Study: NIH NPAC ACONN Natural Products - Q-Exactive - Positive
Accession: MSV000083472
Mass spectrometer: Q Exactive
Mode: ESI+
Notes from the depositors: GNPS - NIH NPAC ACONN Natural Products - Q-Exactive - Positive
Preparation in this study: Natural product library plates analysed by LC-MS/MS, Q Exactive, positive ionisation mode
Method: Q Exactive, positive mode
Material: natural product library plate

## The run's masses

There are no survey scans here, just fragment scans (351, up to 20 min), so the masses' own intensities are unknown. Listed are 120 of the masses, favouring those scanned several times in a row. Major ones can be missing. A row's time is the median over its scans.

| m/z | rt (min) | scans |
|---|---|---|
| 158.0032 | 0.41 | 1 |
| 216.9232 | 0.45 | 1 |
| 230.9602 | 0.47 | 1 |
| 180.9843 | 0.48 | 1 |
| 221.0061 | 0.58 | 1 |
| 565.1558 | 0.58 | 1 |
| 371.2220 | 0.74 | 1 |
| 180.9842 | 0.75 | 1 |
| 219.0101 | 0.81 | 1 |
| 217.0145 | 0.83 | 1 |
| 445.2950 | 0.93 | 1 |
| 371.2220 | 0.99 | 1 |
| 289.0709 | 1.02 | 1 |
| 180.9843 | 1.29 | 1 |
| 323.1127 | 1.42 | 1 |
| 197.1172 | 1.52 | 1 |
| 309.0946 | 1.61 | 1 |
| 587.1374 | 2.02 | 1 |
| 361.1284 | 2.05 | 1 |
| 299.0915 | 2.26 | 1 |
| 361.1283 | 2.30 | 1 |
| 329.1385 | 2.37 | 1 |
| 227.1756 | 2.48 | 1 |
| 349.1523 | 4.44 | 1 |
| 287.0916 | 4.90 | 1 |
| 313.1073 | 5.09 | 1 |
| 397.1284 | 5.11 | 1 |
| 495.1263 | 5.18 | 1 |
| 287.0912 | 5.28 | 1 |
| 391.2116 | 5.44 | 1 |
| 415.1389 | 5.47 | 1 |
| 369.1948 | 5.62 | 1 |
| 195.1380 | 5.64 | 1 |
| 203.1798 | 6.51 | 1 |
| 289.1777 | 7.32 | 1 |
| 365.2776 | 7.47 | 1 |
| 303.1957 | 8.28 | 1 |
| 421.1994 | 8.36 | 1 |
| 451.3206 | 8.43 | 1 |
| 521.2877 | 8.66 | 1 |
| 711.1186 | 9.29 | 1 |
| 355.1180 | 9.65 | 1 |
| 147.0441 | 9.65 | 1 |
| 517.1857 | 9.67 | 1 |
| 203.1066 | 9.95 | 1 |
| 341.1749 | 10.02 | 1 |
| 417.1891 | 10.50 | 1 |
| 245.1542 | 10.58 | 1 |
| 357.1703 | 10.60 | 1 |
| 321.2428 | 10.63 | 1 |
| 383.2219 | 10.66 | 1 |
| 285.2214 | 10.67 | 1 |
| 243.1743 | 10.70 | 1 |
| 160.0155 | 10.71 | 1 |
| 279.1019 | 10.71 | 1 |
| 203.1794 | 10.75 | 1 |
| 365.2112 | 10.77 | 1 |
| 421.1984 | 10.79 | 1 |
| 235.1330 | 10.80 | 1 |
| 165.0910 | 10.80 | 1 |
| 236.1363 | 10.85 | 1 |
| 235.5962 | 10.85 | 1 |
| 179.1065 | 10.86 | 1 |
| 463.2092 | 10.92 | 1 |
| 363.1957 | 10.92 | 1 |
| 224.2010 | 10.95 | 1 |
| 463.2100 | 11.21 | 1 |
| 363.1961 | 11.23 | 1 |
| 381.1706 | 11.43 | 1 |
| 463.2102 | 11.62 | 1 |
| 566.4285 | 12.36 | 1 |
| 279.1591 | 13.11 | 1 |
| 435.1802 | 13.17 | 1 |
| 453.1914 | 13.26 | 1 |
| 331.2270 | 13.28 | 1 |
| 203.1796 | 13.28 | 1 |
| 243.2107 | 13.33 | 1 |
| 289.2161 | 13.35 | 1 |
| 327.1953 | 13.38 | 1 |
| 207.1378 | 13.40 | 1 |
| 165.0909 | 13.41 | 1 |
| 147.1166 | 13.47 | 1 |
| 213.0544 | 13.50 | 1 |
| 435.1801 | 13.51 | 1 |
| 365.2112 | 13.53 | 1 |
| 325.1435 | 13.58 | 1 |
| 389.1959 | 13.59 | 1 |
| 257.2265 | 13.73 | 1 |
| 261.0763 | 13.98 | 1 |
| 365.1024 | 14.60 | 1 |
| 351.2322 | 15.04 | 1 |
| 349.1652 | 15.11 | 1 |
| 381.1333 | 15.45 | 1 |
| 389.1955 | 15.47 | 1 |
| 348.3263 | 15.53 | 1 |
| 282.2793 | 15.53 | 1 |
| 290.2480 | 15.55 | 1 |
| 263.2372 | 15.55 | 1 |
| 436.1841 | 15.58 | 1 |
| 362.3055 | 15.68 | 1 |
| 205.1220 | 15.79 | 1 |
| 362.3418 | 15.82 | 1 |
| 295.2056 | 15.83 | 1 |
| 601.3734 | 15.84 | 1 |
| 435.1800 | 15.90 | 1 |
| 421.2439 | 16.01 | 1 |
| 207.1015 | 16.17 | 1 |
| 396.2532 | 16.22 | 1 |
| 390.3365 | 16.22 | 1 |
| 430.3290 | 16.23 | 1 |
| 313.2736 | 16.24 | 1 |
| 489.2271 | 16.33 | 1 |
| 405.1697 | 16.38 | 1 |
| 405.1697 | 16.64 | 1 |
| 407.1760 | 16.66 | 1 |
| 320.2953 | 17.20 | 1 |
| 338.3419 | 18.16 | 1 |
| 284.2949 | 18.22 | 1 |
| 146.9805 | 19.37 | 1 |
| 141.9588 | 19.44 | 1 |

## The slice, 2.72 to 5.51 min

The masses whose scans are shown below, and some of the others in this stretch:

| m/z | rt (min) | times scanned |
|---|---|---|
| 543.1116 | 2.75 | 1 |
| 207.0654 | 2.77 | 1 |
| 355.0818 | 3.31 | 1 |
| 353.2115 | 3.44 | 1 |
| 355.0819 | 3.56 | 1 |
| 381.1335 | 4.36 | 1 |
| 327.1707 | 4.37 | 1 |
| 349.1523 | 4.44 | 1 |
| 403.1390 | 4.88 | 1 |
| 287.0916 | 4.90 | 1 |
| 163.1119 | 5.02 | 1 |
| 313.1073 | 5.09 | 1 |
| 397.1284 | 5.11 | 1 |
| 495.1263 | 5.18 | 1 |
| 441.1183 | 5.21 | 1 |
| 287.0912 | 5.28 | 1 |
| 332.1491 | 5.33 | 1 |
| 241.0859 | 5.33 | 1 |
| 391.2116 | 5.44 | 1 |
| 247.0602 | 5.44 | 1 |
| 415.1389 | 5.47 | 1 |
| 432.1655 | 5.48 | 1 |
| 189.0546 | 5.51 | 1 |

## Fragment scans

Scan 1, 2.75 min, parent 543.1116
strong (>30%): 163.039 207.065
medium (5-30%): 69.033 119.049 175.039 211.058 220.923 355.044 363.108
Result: Formula candidates: C24H24NaO13+ 0.80. The first would be C24H24O13 as [M+Na]+. Assuming C24H24NaO13+: assigned product ions: 363.108 C18H19O8+, 355.044 C18H11O8+, 211.058 C8H12NaO5+, 207.065 C11H11O4+, 175.039 C10H7O3+, 163.039 C9H7O3+, 119.049 C8H7O+, 69.033 C4H5O+. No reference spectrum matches.

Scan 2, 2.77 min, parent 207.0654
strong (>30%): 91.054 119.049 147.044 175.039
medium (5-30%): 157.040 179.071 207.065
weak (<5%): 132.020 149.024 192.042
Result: Composition C11H11O4+; not identified further. Confidence 1.00. Likely class: Cinnamic acids and derivatives.
Annotated peaks: 207.065 C11H11O4+ precursor | 179.071 C10H11O3+ loss of CO | 175.039 C10H7O3+ loss of CH4O | 147.044 C9H7O2+ loss of C2H4O2 | 119.049 C8H7O+ loss of C3H4O3 | 91.054 C7H7+

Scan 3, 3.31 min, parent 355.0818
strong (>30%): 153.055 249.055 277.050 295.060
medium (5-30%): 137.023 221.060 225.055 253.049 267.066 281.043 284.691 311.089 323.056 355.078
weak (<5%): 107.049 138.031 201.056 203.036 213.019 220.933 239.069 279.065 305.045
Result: Ion formula probably C19H15O7+. Confidence 0.67.
Annotated peaks: 355.078 C19H15O7+ precursor | 323.056 C18H11O6+ loss of CH4O | 295.060 C17H11O5+ loss of C2H4O2 | 279.065 C17H11O4+ loss of C2H4O3 | 277.050 C17H9O4+ loss of C2H6O3 | 267.066 C16H11O4+ loss of C3H4O3 | 253.049 C15H9O4+ | 249.055 C16H9O3+ | 225.055 C14H9O3+ | 221.060 C15H9O2+ | 201.056 C12H9O3+ | 153.055 C8H9O3+ | 137.023 C7H5O3+

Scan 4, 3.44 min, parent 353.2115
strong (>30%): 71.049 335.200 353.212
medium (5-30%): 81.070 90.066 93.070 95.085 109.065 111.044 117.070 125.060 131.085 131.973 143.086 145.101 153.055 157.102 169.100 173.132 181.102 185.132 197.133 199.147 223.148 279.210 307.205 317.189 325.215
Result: Ion formula probably C23H29O3+. Confidence 0.81.
Annotated peaks: 353.212 C23H29O3+ precursor | 335.200 C23H27O2+ loss of H2O | 317.189 C23H25O+ loss of 2 H2O | 307.205 C22H27O+ loss of CH2O2 | 223.148 C17H19+ | 199.147 C15H19+ | 197.133 C15H17+ | 185.132 C14H17+ | 181.102 C14H13+ | 173.132 C13H17+ | 157.102 C12H13+ | 153.055 C8H9O3+ | 145.101 C11H13+ | 143.086 C11H11+ | 131.085 C10H11+ | 125.060 C7H9O2+ | 117.070 C9H9+ | 111.044 C6H7O2+ | 109.065 C7H9O+ | 95.085 C7H11+ | 93.070 C7H9+ | 81.070 C6H9+ | 71.049 C4H7O+

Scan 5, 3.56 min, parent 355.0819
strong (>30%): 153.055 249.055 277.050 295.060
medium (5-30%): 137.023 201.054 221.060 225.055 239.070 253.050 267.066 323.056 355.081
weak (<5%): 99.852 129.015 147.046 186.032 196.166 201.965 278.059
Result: Ion formula probably C19H15O7+. Confidence 0.67.
Annotated peaks: 355.081 C19H15O7+ precursor | 295.060 C17H11O5+ loss of C2H4O2 | 277.050 C17H9O4+ loss of C2H6O3 | 267.066 C16H11O4+ loss of C3H4O3 | 253.050 C15H9O4+ | 249.055 C16H9O3+ | 239.070 C15H11O3+ | 225.055 C14H9O3+ | 221.060 C15H9O2+ | 201.054 C12H9O3+ | 153.055 C8H9O3+ | 137.023 C7H5O3+

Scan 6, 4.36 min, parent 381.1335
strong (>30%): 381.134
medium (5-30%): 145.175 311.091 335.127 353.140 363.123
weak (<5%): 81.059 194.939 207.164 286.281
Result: Composition C22H21O6+; not identified further.

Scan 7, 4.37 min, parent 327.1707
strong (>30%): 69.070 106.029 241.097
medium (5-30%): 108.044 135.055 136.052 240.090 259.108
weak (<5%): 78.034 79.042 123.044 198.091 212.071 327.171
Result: C19H23N2O3+; most likely C19H22N2O3 as [M+H]+. No structure assigned. Confidence 0.77.
Annotated peaks: 327.171 C19H23N2O3+ precursor | 259.108 C14H15N2O3+ loss of C5H8 | 241.097 C14H13N2O2+ loss of C5H10O | 135.055 C7H7N2O+ | 108.044 C6H6NO+ | 106.029 C6H4NO+ | 69.070 C5H9+

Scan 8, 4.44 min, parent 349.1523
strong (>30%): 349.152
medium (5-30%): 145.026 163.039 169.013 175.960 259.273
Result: Elutes with scan 7, and together they fit one molecule, C19H22N2O3, as [M+H]+ there and [M+Na]+ here. The ion is then C19H22N2NaO3+.
Annotated peaks: 349.152 C19H22N2NaO3+ precursor | 163.039 C9H7O3+ | 145.026 C7H6NaO2+

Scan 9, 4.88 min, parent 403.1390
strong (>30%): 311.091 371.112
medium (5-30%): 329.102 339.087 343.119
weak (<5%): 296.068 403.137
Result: C21H23O8+; most likely C21H22O8 as [M+H]+. No structure assigned. Confidence 0.96.
Annotated peaks: 403.137 C21H23O8+ precursor | 371.112 C20H19O7+ loss of CH4O | 339.087 C19H15O6+ | 329.102 C18H17O6+ loss of C3H6O2 | 311.091 C18H15O5+ loss of C3H8O3

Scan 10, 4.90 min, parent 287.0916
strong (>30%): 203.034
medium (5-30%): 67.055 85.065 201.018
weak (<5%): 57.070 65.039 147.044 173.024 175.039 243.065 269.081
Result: C16H15O5+; most likely C16H14O5 as [M+H]+. No structure assigned. Confidence 0.96.
Annotated peaks: 269.081 C16H13O4+ loss of H2O | 203.034 C11H7O4+ loss of C5H8O | 85.065 C5H9O+ | 67.055 C5H7+ | 65.039 C5H5+
Candidates, with the chance of each: Heraclenin, CC1(C)OC1COc1c2occc2cc2ccc(=O)oc12 as [M+H]+, p=27% | HY-N3480, C=C(C)C(O)COc1c2occc2cc2ccc(=O)oc12 as [M+H]+, p=7% | Heraclenol, CC(C)(O)C(O)COc1c2occc2cc2ccc(=O)oc12 as [M+H-H2O]+, p=5% | not listed, p=61%

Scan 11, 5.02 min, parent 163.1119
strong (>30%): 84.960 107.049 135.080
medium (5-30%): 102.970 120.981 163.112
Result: Composition C11H15O+; not identified further. Confidence 0.99.
Annotated peaks: 163.112 C11H15O+ precursor | 135.080 C9H11O+ loss of C2H4 | 107.049 C7H7O+ loss of C4H8

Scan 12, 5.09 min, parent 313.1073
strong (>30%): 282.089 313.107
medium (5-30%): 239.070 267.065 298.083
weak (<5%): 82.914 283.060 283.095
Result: Composition C18H17O5+; not identified further. Confidence 0.99.
Annotated peaks: 313.107 C18H17O5+ precursor | 282.089 C17H14O4+• | 267.065 C16H11O4+ loss of C2H6O | 239.070 C15H11O3+ loss of C3H6O2

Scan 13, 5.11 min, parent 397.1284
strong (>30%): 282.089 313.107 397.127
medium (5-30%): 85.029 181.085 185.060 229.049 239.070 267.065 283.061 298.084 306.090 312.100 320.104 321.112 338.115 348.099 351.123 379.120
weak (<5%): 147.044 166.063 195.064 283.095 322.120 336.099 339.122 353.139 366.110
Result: C22H22O8, seen as [M+H-H2O]+. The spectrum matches Podophyllotoxin, COc1cc(C2c3cc4c(cc3C(O)C3COC(=O)C23)OCO4)cc(OC)c1OC (MSI level 2). Isomers are not excluded.
Annotated peaks: 397.127 C22H21O7+ precursor | 351.123 C21H19O5+ loss of CH2O2 | 321.112 C20H17O4+ loss of C2H4O3 | 313.107 C18H17O5+ loss of C4H4O2 | 298.084 C17H14O5+• | 283.061 C16H11O5+ | 282.089 C17H14O4+• | 267.065 C16H11O4+ | 239.070 C15H11O3+ | 229.049 C13H9O4+ | 195.064 C10H11O4+ | 185.060 C12H9O2+ | 147.044 C9H7O2+ | 85.029 C4H5O2+

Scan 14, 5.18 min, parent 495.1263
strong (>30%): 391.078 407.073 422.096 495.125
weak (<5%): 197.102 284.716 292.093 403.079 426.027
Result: Ion formula probably C24H24NaO10+. Confidence 0.79.
Annotated peaks: 495.125 C24H24NaO10+ precursor | 422.096 C21H19NaO8+• | 407.073 C20H16NaO8+ loss of C4H8O2 | 403.079 C21H16NaO7+ loss of C3H8O3

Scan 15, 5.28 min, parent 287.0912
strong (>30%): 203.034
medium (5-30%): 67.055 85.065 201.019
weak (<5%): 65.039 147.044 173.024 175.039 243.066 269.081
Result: C16H15O5+; most likely C16H14O5 as [M+H]+. No structure assigned. Confidence 0.96.
Annotated peaks: 203.034 C11H7O4+ loss of C5H8O | 85.065 C5H9O+ | 67.055 C5H7+ | 65.039 C5H5+
Candidates, with the chance of each: Heraclenin, CC1(C)OC1COc1c2occc2cc2ccc(=O)oc12 as [M+H]+, p=27% | HY-N3480, C=C(C)C(O)COc1c2occc2cc2ccc(=O)oc12 as [M+H]+, p=7% | Heraclenol, CC(C)(O)C(O)COc1c2occc2cc2ccc(=O)oc12 as [M+H-H2O]+, p=5% | not listed, p=61%

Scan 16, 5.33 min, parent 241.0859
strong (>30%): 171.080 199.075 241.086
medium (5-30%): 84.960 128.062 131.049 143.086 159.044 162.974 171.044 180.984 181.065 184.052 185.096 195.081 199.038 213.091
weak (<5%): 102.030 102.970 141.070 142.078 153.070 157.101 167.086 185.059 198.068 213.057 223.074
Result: Composition C15H13O3+; not identified further. Confidence 0.99.
Annotated peaks: 241.086 C15H13O3+ precursor | 213.091 C14H13O2+ loss of CO | 199.075 C13H11O2+ loss of C2H2O | 199.038 C12H7O3+ loss of C3H6 | 195.081 C14H11O+ loss of CH2O2 | 185.096 C13H13O+ loss of C2O2 | 184.052 C12H8O2+• | 181.065 C13H9O+ loss of C2H4O2 | 171.080 C12H11O+ loss of C3H2O2 | 171.044 C11H7O2+ loss of C4H6O | 159.044 C10H7O2+ loss of C5H6O | 143.086 C11H11+ loss of C4H2O3 | 131.049 C9H7O+

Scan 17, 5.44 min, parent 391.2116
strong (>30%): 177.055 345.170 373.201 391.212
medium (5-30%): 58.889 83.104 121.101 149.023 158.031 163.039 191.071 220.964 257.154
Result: Composition C22H31O6+; not identified further. Confidence 1.00.
Annotated peaks: 391.212 C22H31O6+ precursor | 373.201 C22H29O5+ loss of H2O | 345.170 C20H25O5+ loss of C2H6O | 257.154 C17H21O2+ | 191.071 C11H11O3+ | 177.055 C10H9O3+ | 163.039 C9H7O3+ | 149.023 C8H5O3+ | 121.101 C9H13+

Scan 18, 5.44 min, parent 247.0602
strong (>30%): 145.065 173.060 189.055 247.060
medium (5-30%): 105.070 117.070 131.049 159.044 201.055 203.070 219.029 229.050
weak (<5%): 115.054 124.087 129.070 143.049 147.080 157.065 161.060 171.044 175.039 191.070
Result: Composition C13H11O5+; not identified further. Confidence 0.99.
Annotated peaks: 247.060 C13H11O5+ precursor | 229.050 C13H9O4+ loss of H2O | 219.029 C11H7O5+ loss of C2H4 | 203.070 C12H11O3+ loss of CO2 | 201.055 C12H9O3+ loss of CH2O2 | 189.055 C11H9O3+ loss of C2H2O2 | 173.060 C11H9O2+ loss of C2H2O3 | 171.044 C11H7O2+ loss of C2H4O3 | 159.044 C10H7O2+ loss of C3H4O3 | 145.065 C10H9O+ | 131.049 C9H7O+ | 117.070 C9H9+ | 115.054 C9H7+

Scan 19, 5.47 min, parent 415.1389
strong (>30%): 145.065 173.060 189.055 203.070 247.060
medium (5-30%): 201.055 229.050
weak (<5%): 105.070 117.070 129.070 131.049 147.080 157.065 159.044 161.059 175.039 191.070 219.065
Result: Level 2: Beta-Peltatin | C22H22O8 | [M+H]+ | COc1cc(C2c3cc4c(c(O)c3CC3COC(=O)C32)OCO4)cc(OC)c1OC.
Annotated peaks: 247.060 C13H11O5+ (piece *C1c2cc3c(c(O)c2CC2COC(=O)C21)OCO3) | 229.050 C13H9O4+ | 219.065 C12H11O4+ | 203.070 C12H11O3+ | 201.055 C12H9O3+ | 191.070 C11H11O3+ | 189.055 C11H9O3+ | 175.039 C10H7O3+ | 173.060 C11H9O2+ | 161.059 C10H9O2+ | 159.044 C10H7O2+ | 157.065 C11H9O+ | 147.080 C10H11O+ | 145.065 C10H9O+ | 131.049 C9H7O+ | 129.070 C10H9+ | 117.070 C9H9+ | 105.070 C8H9+

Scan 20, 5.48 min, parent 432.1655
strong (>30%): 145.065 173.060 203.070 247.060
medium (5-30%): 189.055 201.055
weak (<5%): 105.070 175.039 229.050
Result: Elutes with scan 19, and together they fit one molecule, C22H22O8, as [M+H]+ there and [M+NH4]+ here. That would make the ion C22H26NO8+.
Annotated peaks: 247.060 C13H11O5+ | 203.070 C12H11O3+ | 201.055 C12H9O3+ | 189.055 C11H9O3+ | 173.060 C11H9O2+ | 145.065 C10H9O+
Candidates for C22H22O8 [M+NH4]+, with the chance of each: Beta-Peltatin, COc1cc(C2c3cc4c(c(O)c3CC3COC(=O)C32)OCO4)cc(OC)c1OC, p=10% | COc1cc(C2c3cc4c(cc3C3(CO)COC(=O)C23)OCO4)cc(OC)c1OC, p=5% | COc1cc(C2c3c(cc4c(c3O)OCO4)CC3COC(=O)C32)cc(OC)c1OC (in silico), p=5% | COc1cc(C2c3cc4c(cc3C3OC(=O)C2C3CO)OCO4)cc(OC)c1OC, p=3% | not listed, p=77%

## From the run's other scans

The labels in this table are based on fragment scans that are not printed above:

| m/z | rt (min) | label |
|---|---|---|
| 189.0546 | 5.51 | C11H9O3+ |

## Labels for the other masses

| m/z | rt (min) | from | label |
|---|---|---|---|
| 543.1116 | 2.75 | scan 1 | unlabelled |
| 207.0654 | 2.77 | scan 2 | C11H11O4+ |
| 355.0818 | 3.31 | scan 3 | tentatively C19H15O7+ |
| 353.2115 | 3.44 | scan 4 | tentatively C23H29O3+ |
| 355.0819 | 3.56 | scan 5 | tentatively C19H15O7+ |
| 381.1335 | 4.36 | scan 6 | probably C22H21O6+ |
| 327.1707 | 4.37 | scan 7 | probably C19H22N2O3 [M+H]+ |
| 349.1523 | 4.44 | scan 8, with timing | probably [M+Na]+ of the molecule that gives 327.1707 (C19H22N2O3) |
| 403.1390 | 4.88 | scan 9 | probably C21H22O8 [M+H]+ |
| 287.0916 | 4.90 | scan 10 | probably C16H14O5 [M+H]+ |
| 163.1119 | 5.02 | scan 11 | C11H15O+ |
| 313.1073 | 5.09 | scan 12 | C18H17O5+ |
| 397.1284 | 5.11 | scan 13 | putatively Podophyllotoxin, C22H22O8 [M+H-H2O]+ |
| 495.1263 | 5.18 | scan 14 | tentatively C24H24NaO10+ |
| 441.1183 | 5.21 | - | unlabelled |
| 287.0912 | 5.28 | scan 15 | probably C16H14O5 [M+H]+ |
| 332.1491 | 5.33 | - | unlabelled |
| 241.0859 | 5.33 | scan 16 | C15H13O3+ |
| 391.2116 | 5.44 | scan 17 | C22H31O6+ |
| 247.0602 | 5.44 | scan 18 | C13H11O5+ |
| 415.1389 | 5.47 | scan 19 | putatively Beta-Peltatin, C22H22O8 [M+H]+ |
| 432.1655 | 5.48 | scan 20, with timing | probably [M+NH4]+ of the molecule that gives 415.1389 (putatively Beta-Peltatin) |

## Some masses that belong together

- At 4.37 min, 2 masses probably come from one molecule, C19H22N2O3: 327.1707 [M+H]+ and 349.1523 [M+Na]+.
- At 5.47 min, 2 masses probably come from one molecule, putatively Beta-Peltatin (C22H22O8): 415.1389 [M+H]+ and 432.1655 [M+NH4]+.